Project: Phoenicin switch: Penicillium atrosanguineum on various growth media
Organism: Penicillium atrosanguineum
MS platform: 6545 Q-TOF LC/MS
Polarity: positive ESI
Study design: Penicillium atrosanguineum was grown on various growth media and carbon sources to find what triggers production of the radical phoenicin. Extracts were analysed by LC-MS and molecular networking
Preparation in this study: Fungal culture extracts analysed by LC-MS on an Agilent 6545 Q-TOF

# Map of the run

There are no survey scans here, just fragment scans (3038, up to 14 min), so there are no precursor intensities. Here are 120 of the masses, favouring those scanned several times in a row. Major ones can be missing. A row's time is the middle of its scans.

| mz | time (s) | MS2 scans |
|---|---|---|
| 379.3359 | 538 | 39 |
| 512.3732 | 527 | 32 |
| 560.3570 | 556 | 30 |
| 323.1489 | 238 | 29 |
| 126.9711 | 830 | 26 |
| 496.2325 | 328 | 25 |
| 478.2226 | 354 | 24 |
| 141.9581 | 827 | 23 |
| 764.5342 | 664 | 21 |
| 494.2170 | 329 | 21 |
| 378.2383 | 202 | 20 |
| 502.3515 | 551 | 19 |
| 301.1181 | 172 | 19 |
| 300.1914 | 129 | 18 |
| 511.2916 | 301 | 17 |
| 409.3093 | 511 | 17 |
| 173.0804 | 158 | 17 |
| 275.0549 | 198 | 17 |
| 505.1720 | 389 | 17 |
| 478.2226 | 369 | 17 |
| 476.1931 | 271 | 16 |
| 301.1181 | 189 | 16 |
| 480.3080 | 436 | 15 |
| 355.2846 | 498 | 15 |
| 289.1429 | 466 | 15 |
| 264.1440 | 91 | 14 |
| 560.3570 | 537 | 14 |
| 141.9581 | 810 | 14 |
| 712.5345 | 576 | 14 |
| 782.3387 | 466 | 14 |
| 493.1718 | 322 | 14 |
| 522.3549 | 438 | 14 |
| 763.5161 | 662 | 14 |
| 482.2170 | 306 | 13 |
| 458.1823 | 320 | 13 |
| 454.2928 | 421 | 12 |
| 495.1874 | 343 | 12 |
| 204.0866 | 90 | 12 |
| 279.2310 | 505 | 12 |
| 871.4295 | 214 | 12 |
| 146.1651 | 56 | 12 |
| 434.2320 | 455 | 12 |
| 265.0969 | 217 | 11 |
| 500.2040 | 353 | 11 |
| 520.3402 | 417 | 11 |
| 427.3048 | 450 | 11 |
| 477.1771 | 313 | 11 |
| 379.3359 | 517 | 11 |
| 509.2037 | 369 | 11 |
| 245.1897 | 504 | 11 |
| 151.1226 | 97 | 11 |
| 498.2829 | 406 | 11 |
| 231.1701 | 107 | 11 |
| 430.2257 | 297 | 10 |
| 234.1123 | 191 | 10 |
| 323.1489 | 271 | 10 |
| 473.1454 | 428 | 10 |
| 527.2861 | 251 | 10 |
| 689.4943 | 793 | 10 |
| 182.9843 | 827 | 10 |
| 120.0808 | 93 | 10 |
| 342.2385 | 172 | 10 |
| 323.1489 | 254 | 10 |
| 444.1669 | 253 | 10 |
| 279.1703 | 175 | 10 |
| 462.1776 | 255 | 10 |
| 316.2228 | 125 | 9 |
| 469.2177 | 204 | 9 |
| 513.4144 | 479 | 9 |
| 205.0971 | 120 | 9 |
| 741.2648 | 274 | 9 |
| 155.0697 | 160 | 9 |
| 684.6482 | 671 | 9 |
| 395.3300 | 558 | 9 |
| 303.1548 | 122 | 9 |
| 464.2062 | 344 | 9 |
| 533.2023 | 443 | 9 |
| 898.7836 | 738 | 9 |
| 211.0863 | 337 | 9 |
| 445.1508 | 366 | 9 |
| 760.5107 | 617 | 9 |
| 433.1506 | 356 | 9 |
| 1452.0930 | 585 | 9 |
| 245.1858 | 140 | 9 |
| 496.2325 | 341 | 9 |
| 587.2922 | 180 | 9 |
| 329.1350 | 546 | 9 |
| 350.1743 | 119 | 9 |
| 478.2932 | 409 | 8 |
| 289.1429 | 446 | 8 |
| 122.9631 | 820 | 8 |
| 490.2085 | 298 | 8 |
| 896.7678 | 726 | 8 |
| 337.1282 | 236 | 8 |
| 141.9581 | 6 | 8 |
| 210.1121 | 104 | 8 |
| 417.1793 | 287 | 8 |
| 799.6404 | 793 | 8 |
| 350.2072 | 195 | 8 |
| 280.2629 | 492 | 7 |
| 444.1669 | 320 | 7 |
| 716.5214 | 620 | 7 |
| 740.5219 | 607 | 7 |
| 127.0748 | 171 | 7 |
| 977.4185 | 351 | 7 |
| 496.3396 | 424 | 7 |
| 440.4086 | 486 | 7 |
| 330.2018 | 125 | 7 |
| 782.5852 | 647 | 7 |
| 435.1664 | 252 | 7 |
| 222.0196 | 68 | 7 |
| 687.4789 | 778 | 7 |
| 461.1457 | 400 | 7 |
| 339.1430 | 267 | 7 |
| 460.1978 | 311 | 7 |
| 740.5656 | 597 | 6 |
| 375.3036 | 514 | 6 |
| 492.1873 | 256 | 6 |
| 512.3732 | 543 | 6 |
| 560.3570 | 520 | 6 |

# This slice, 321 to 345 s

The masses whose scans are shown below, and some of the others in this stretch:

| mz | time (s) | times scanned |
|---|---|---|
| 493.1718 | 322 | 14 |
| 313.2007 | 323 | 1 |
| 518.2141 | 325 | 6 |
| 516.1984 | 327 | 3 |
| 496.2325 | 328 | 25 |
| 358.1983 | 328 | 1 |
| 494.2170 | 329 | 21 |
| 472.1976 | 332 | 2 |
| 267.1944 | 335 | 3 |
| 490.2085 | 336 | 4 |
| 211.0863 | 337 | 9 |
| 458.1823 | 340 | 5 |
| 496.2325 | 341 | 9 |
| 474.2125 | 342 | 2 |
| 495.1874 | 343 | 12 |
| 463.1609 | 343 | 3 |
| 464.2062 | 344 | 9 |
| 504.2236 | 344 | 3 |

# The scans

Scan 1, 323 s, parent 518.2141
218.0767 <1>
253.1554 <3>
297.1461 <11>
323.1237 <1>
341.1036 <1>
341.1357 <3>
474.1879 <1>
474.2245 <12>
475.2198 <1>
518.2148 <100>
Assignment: Likely formula C28H33NO7 ([M+Na]+, ion C28H33NNaO7+).
Assigned peaks: 518.2148 = precursor | 474.2245 = C27H33NNaO5+ loss of CO2 | 474.1879 = C26H29NNaO6+ loss of C2H4O | 341.1357 = C18H22NaO5+ loss of C10H11NO2 | 297.1461 = C17H22NaO3+ | 253.1554 = C16H22NaO+

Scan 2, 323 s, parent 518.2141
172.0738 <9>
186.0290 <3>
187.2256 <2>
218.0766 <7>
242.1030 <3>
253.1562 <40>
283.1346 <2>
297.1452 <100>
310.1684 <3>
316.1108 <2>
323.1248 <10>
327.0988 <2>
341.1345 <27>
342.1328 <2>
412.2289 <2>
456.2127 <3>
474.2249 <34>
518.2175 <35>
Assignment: Best ion formula, uncertain: C28H33NNaO7+.
Assigned peaks: 518.2175 = precursor | 474.2249 = C27H33NNaO5+ loss of CO2 | 323.1248 = C18H20NaO4+ loss of C10H13NO3 | 297.1452 = C17H22NaO3+ | 253.1562 = C16H22NaO+ | 172.0738 = C9H11NNaO+

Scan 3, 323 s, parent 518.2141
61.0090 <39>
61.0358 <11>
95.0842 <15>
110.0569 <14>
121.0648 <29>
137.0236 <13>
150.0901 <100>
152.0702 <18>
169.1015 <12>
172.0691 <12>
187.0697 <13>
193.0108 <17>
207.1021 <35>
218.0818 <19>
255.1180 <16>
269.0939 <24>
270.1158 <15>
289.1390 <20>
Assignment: Best ion formula, uncertain: C28H33NNaO7+. This scan alone may not settle the call.

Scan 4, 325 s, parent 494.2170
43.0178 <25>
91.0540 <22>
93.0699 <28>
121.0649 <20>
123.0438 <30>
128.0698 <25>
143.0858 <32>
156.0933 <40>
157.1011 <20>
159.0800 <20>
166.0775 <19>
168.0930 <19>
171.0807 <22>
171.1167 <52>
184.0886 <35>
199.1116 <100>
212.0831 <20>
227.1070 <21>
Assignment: Best ion formula, uncertain: C28H32NO7+. This scan alone may not settle the call.
Assigned peaks: 227.1070 = C15H15O2+ | 212.0831 = C14H12O2+• | 199.1116 = C14H15O+ | 184.0886 = C13H12O+• | 171.1167 = C13H15+ | 171.0807 = C12H11O+ | 168.0930 = C13H12+• | 166.0775 = C13H10+• | 159.0800 = C11H11O+ | 157.1011 = C12H13+ | 156.0933 = C12H12+• | 143.0858 = C11H11+ | 128.0698 = C6H10NO2+ | 123.0438 = C7H7O2+ | 121.0649 = C8H9O+ | 93.0699 = C7H9+ | 91.0540 = C7H7+ | 43.0178 = C2H3O+

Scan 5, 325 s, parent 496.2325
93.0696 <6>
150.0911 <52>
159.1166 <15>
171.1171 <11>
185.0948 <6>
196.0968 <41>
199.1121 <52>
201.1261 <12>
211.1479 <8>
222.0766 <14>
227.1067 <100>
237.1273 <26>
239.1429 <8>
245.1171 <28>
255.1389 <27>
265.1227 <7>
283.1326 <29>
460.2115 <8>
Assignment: Appears at about the same time as scan 1, and together they fit one molecule, C28H33NO7, as [M+Na]+ there and [M+H]+ here. The ion is then C28H34NO7+.
Assigned peaks: 460.2115 = C28H30NO5+ loss of 2 H2O | 283.1326 = C18H19O3+ | 265.1227 = C18H17O2+ | 245.1171 = C15H17O3+ | 239.1429 = C17H19O+ | 237.1273 = C17H17O+ | 227.1067 = C15H15O2+ | 222.0766 = C11H12NO4+ | 211.1479 = C16H19+ | 199.1121 = C14H15O+ | 196.0968 = C10H14NO3+ | 171.1171 = C13H15+ | 159.1166 = C12H15+ | 150.0911 = C9H12NO+ | 93.0696 = C7H9+

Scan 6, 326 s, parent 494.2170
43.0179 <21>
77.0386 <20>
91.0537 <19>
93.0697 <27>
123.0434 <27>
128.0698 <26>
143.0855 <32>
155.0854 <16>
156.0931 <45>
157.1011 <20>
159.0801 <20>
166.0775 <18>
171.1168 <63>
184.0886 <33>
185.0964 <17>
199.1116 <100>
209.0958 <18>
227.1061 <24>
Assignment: Best ion formula, uncertain: C28H32NO7+. This scan alone may not settle the call.
Assigned peaks: 227.1061 = C15H15O2+ | 209.0958 = C15H13O+ | 199.1116 = C14H15O+ | 185.0964 = C13H13O+ | 184.0886 = C13H12O+• | 171.1168 = C13H15+ | 166.0775 = C13H10+• | 159.0801 = C11H11O+ | 157.1011 = C12H13+ | 156.0931 = C12H12+• | 155.0854 = C12H11+ | 143.0855 = C11H11+ | 128.0698 = C6H10NO2+ | 123.0434 = C7H7O2+ | 93.0697 = C7H9+ | 91.0537 = C7H7+ | 77.0386 = C6H5+ | 43.0179 = C2H3O+

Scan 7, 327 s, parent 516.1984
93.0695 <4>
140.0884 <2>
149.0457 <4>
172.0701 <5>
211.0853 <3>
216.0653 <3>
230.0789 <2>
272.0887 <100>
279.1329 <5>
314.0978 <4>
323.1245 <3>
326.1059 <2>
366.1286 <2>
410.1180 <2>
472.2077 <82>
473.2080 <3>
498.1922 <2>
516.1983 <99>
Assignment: Likely formula C28H31NO7 ([M+Na]+, ion C28H31NNaO7+).
Assigned peaks: 516.1983 = precursor | 472.2077 = C27H31NNaO5+ loss of CO2 | 272.0887 = C13H15NNaO4+

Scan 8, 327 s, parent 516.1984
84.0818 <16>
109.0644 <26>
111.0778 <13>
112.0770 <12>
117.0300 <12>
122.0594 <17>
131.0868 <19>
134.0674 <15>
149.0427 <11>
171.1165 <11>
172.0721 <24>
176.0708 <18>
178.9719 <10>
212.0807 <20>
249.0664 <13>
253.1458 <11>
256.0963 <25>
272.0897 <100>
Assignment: Likely formula C28H31NO7 ([M+Na]+, ion C28H31NNaO7+). This scan alone may not settle the call.
Assigned peaks: 272.0897 = C13H15NNaO4+ | 256.0963 = C15H14NO3+ | 253.1458 = C17H19NO+• | 212.0807 = C12H13NaO2+• | 176.0708 = C10H10NO2+ | 171.1165 = C13H15+ | 122.0594 = C7H8NO+ | 111.0778 = C5H12NaO+ | 109.0644 = C7H9O+

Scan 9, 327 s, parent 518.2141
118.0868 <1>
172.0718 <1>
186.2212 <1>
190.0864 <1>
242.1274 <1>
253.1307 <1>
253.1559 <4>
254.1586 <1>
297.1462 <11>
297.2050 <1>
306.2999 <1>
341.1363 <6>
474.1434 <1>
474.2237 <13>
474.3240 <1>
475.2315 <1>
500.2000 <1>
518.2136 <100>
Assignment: Best ion formula, uncertain: C28H33NNaO7+.
Assigned peaks: 518.2136 = precursor | 474.2237 = C27H33NNaO5+ loss of CO2 | 341.1363 = C18H22NaO5+ loss of C10H11NO2 | 297.1462 = C17H22NaO3+ | 253.1559 = C16H22NaO+ | 190.0864 = C11H12NO2+ | 118.0868 = C5H12NO2+

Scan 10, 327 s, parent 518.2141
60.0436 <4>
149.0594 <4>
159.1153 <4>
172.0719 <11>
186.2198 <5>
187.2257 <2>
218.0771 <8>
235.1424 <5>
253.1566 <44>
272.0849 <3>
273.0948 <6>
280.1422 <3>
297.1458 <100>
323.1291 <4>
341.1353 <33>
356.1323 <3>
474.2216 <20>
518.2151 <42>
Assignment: Best ion formula, uncertain: C28H33NNaO7+.
Assigned peaks: 518.2151 = precursor | 341.1353 = C18H22NaO5+ loss of C10H11NO2 | 297.1458 = C17H22NaO3+ | 273.0948 = C10H18NaO7+ | 253.1566 = C16H22NaO+

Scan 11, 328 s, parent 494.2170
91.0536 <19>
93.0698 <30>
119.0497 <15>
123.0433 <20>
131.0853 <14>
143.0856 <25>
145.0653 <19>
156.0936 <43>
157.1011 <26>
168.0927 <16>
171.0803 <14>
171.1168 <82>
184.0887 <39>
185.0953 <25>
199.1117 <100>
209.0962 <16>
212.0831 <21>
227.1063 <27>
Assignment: Elutes with scan 7, and together they fit one molecule, C28H31NO7, as [M+Na]+ there and [M+H]+ here. That would make the ion C28H32NO7+.
Assigned peaks: 227.1063 = C15H15O2+ | 212.0831 = C14H12O2+• | 209.0962 = C15H13O+ | 199.1117 = C14H15O+ | 185.0953 = C13H13O+ | 184.0887 = C13H12O+• | 171.1168 = C13H15+ | 171.0803 = C12H11O+ | 168.0927 = C13H12+• | 157.1011 = C12H13+ | 156.0936 = C12H12+• | 145.0653 = C10H9O+ | 143.0856 = C11H11+ | 131.0853 = C10H11+ | 123.0433 = C7H7O2+ | 119.0497 = C8H7O+ | 93.0698 = C7H9+ | 91.0536 = C7H7+

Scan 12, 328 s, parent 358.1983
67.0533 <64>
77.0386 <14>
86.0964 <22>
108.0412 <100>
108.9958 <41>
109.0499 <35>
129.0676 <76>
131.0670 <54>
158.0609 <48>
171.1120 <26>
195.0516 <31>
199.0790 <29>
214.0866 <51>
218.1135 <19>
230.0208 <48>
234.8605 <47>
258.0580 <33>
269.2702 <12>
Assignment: Best ion formula, uncertain: C19H29NNaO4+. This ion alone may not settle the call.
Assigned peaks: 195.0516 = C9H9NO4+• | 158.0609 = C10H8NO+ | 109.0499 = C3H9O4+ | 108.0412 = C4H7NNaO+ | 86.0964 = C5H12N+ | 77.0386 = C6H5+ | 67.0533 = C5H7+

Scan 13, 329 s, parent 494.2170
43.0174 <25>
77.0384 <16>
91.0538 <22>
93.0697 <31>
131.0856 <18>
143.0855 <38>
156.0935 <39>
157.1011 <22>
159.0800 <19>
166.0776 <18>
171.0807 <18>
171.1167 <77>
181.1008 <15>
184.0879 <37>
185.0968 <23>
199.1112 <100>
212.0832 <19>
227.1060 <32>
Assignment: Comes out with scan 7, and together they fit one molecule, C28H31NO7, as [M+Na]+ there and [M+H]+ here. The ion is then C28H32NO7+.
Assigned peaks: 227.1060 = C15H15O2+ | 212.0832 = C14H12O2+• | 199.1112 = C14H15O+ | 185.0968 = C13H13O+ | 184.0879 = C13H12O+• | 181.1008 = C14H13+ | 171.1167 = C13H15+ | 171.0807 = C12H11O+ | 166.0776 = C13H10+• | 159.0800 = C11H11O+ | 157.1011 = C12H13+ | 156.0935 = C12H12+• | 143.0855 = C11H11+ | 131.0856 = C10H11+ | 93.0697 = C7H9+ | 91.0538 = C7H7+ | 77.0384 = C6H5+ | 43.0174 = C2H3O+

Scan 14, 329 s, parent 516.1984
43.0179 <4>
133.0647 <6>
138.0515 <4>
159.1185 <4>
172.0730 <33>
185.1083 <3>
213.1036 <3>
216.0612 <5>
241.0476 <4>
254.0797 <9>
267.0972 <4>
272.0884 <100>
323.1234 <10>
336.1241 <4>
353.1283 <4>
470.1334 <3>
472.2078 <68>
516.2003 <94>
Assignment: Likely formula C28H31NO7 ([M+Na]+, ion C28H31NNaO7+).
Assigned peaks: 516.2003 = precursor | 472.2078 = C27H31NNaO5+ loss of CO2 | 272.0884 = C13H15NNaO4+ | 241.0476 = C12H10NaO4+ | 172.0730 = C9H11NNaO+ | 133.0647 = C9H9O+

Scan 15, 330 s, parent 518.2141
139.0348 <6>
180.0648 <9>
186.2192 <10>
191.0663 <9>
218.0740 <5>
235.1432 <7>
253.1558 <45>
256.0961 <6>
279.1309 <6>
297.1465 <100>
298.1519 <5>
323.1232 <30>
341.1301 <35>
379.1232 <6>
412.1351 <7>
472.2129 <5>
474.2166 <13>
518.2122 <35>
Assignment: Best ion formula, uncertain: C28H33NNaO7+.
Assigned peaks: 518.2122 = precursor | 412.1351 = C20H23NNaO7+ loss of C8H10 | 297.1465 = C17H22NaO3+ | 256.0961 = C15H14NO3+ | 253.1558 = C16H22NaO+ | 180.0648 = C9H10NO3+

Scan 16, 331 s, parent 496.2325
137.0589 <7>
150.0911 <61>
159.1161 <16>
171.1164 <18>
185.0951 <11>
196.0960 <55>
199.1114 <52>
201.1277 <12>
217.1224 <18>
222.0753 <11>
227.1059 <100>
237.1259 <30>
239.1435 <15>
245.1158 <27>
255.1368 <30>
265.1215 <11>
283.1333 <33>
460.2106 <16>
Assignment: Appears at about the same time as scan 1, and together they fit one molecule, C28H33NO7, as [M+Na]+ there and [M+H]+ here. That would make the ion C28H34NO7+.
Assigned peaks: 460.2106 = C28H30NO5+ loss of 2 H2O | 283.1333 = C18H19O3+ | 265.1215 = C18H17O2+ | 255.1368 = C17H19O2+ | 239.1435 = C17H19O+ | 227.1059 = C15H15O2+ | 222.0753 = C11H12NO4+ | 217.1224 = C14H17O2+ | 201.1277 = C14H17O+ | 199.1114 = C14H15O+ | 196.0960 = C10H14NO3+ | 185.0951 = C13H13O+ | 171.1164 = C13H15+ | 159.1161 = C12H15+ | 150.0911 = C9H12NO+ | 137.0589 = C8H9O2+

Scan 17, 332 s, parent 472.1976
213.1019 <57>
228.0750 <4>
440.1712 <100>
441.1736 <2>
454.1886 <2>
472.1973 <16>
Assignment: Likely formula C26H25N5O4 ([M+H]+, ion C26H26N5O4+).
Assigned peaks: 472.1973 = precursor | 440.1712 = C25H22N5O3+ loss of CH4O | 213.1019 = C13H13N2O+

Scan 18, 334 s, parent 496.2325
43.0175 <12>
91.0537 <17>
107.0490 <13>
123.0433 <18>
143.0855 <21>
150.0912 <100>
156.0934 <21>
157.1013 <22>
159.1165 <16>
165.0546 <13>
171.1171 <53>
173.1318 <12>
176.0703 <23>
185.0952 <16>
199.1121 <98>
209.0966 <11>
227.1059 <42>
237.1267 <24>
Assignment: Elutes with scan 1, and together they fit one molecule, C28H33NO7, as [M+Na]+ there and [M+H]+ here. That would make the ion C28H34NO7+.
Assigned peaks: 237.1267 = C17H17O+ | 227.1059 = C15H15O2+ | 209.0966 = C15H13O+ | 199.1121 = C14H15O+ | 185.0952 = C13H13O+ | 176.0703 = C10H10NO2+ | 173.1318 = C13H17+ | 171.1171 = C13H15+ | 165.0546 = C9H9O3+ | 159.1165 = C12H15+ | 157.1013 = C12H13+ | 156.0934 = C12H12+• | 150.0912 = C9H12NO+ | 143.0855 = C11H11+ | 123.0433 = C7H7O2+ | 107.0490 = C7H7O+ | 91.0537 = C7H7+ | 43.0175 = C2H3O+

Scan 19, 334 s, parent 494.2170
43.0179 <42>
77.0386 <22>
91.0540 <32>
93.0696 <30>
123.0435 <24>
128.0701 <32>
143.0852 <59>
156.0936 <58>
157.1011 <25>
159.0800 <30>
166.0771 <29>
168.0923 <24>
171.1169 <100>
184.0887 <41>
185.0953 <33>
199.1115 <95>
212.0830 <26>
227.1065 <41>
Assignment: Appears at about the same time as scan 7, and together they fit one molecule, C28H31NO7, as [M+Na]+ there and [M+H]+ here. The ion is then C28H32NO7+.
Assigned peaks: 227.1065 = C15H15O2+ | 212.0830 = C14H12O2+• | 199.1115 = C14H15O+ | 185.0953 = C13H13O+ | 184.0887 = C13H12O+• | 171.1169 = C13H15+ | 168.0923 = C13H12+• | 166.0771 = C13H10+• | 159.0800 = C11H11O+ | 157.1011 = C12H13+ | 156.0936 = C12H12+• | 143.0852 = C11H11+ | 128.0701 = C6H10NO2+ | 123.0435 = C7H7O2+ | 93.0696 = C7H9+ | 91.0540 = C7H7+ | 77.0386 = C6H5+ | 43.0179 = C2H3O+

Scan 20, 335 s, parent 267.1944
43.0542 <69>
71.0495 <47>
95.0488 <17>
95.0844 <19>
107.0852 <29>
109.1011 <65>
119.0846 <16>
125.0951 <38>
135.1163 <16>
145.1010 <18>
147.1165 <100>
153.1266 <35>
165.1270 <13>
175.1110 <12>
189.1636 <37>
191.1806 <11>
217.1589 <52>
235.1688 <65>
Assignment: Likely formula C16H26O3 ([M+H]+, ion C16H27O3+).
Assigned peaks: 235.1688 = C15H23O2+ loss of CH4O | 217.1589 = C15H21O+ | 189.1636 = C14H21+ loss of C2H6O3 | 165.1270 = C11H17O+ loss of C5H10O2 | 153.1266 = C10H17O+ loss of C6H10O2 | 147.1165 = C11H15+ loss of C5H12O3 | 145.1010 = C11H13+ | 135.1163 = C10H15+ loss of C6H12O3 | 125.0951 = C8H13O+ loss of C8H14O2 | 119.0846 = C9H11+ loss of C7H16O3 | 109.1011 = C8H13+ loss of C8H14O3 | 107.0852 = C8H11+ loss of C8H16O3 | 95.0488 = C6H7O+ loss of C10H20O2 | 71.0495 = C4H7O+ loss of C12H20O2 | 43.0542 = C3H7+
Candidates, with the chance of each: COC(=O)C=C(C)CCC=C(C)CCC1OC1(C)C as [M+H]+, p=27% | methyl (2E,6E)-3,7,11-trimethyl-10-oxododeca-2,6-dienoate, COC(=O)C=C(C)CCC=C(C)CCC(=O)C(C)C as [M+H]+, p=8% | Juvenile hormone III diol, COC(=O)C=C(C)CCC=C(C)CCC(O)C(C)(C)O as [M+H-H2O]+, p=5% | something else, p=60%

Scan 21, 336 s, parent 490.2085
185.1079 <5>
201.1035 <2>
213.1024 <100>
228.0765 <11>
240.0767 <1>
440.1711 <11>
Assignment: Likely formula C26H27N5O5 ([M+H]+, ion C26H28N5O5+). Likely class: Diazanaphthalenes.
Assigned peaks: 440.1711 = C25H22N5O3+ | 228.0765 = C12H10N3O2+ | 213.1024 = C13H13N2O+ | 185.1079 = C12H13N2+
Candidates for C26H27N5O5 [M+H]+, with the chance of each: COC1(C)N=C(O)C(CC2(O)c3ccccc3N3C(=O)C(C)(C)NC32)n2c1nc1ccccc1c2=O (in silico), p=22% | something else, p=78%

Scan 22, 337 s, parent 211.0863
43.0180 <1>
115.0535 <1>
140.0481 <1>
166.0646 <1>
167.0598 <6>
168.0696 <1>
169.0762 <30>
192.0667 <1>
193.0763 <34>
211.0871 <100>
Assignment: Putatively 1-acetyl beta carboline (C13H10N2O, [M+H]+): CC(=O)c1nccc2c1[nH]c1ccccc12 A positional isomer or stereoisomer could give the same spectrum.
Assigned peaks: 211.0871 = precursor | 193.0763 = C13H9N2+ loss of H2O | 169.0762 = C11H9N2+ loss of C2H2O | 167.0598 = C11H7N2+ loss of C2H4O | 166.0646 = C12H8N+ loss of CH3NO

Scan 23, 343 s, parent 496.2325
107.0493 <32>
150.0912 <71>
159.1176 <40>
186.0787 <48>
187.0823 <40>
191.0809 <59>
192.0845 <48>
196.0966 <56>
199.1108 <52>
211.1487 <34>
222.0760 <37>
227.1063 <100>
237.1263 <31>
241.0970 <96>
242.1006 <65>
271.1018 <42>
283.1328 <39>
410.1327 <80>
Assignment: Best ion formula, uncertain: C28H34NO7+. This scan alone may not settle the call.
Assigned peaks: 283.1328 = C18H19O3+ | 237.1263 = C17H17O+ | 227.1063 = C15H15O2+ | 222.0760 = C11H12NO4+ | 211.1487 = C16H19+ | 199.1108 = C14H15O+ | 196.0966 = C10H14NO3+ | 159.1176 = C12H15+ | 150.0912 = C9H12NO+ | 107.0493 = C7H7O+
Candidates for C28H33NO7 [M+H]+, with the chance of each: Cytochalasine, CC1CC=CC2C3OC3(C)C(C)C3C(Cc4ccccc4)NC(=O)C23OC(=O)OC=CC(C)(O)C1=O, p=20% | Phenochalasin A, CC1=CC2C=CCC(C)C(=O)C(C)(O)C=COC(=O)OC23C(=O)NC(Cc2ccc(O)cc2)C3C1C, p=6% | something else, p=74%

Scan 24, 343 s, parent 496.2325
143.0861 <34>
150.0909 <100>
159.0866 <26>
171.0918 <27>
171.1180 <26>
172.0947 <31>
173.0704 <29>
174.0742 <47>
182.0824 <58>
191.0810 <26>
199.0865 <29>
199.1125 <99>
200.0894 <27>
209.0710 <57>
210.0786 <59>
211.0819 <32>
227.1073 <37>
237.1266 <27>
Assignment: Best ion formula, uncertain: C28H34NO7+. This scan alone may not settle the call.
Assigned peaks: 237.1266 = C17H17O+ | 227.1073 = C15H15O2+ | 211.0819 = C7H15O7+ | 199.1125 = C14H15O+ | 150.0909 = C9H12NO+ | 143.0861 = C11H11+

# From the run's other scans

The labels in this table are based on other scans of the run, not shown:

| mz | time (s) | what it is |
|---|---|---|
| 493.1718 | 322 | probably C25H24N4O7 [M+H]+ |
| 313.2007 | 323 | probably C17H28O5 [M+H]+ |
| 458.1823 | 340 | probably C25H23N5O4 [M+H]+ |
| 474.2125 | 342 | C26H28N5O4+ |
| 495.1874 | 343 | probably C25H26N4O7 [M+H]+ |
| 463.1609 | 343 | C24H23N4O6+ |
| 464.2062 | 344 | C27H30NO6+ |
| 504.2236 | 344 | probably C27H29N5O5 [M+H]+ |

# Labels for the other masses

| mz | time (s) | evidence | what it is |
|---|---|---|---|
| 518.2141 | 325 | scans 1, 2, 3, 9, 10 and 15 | probably C28H33NO7 [M+Na]+ |
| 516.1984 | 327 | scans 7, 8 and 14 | probably C28H31NO7 [M+Na]+ |
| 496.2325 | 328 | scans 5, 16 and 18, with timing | probably [M+H]+ of the molecule that gives 518.2141 (C28H33NO7) |
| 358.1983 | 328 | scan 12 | tentatively C19H29NNaO4+ |
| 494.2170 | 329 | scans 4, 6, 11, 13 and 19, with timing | probably [M+H]+ of the molecule that gives 516.1984 (C28H31NO7) |
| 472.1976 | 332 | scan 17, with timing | probably [M+H-H2O]+ of the molecule that gives 490.2085 (C26H27N5O5) |
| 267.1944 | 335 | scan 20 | probably C16H26O3 [M+H]+ |
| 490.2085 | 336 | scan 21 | probably C26H27N5O5 [M+H]+ |
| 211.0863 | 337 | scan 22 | putatively 1-acetyl beta carboline, C13H10N2O [M+H]+ |
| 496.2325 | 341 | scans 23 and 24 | tentatively C28H34NO7+ |

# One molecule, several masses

- At 325 s, 2 masses probably come from one molecule, C28H33NO7: 518.2141 [M+Na]+ and 496.2325 [M+H]+.
- At 327 s, 2 masses probably come from one molecule, C28H31NO7: 516.1984 [M+Na]+ and 494.2170 [M+H]+.
- At 336 s, 2 masses probably come from one molecule, C26H27N5O5: 490.2085 [M+H]+ and 472.1976 [M+H-H2O]+.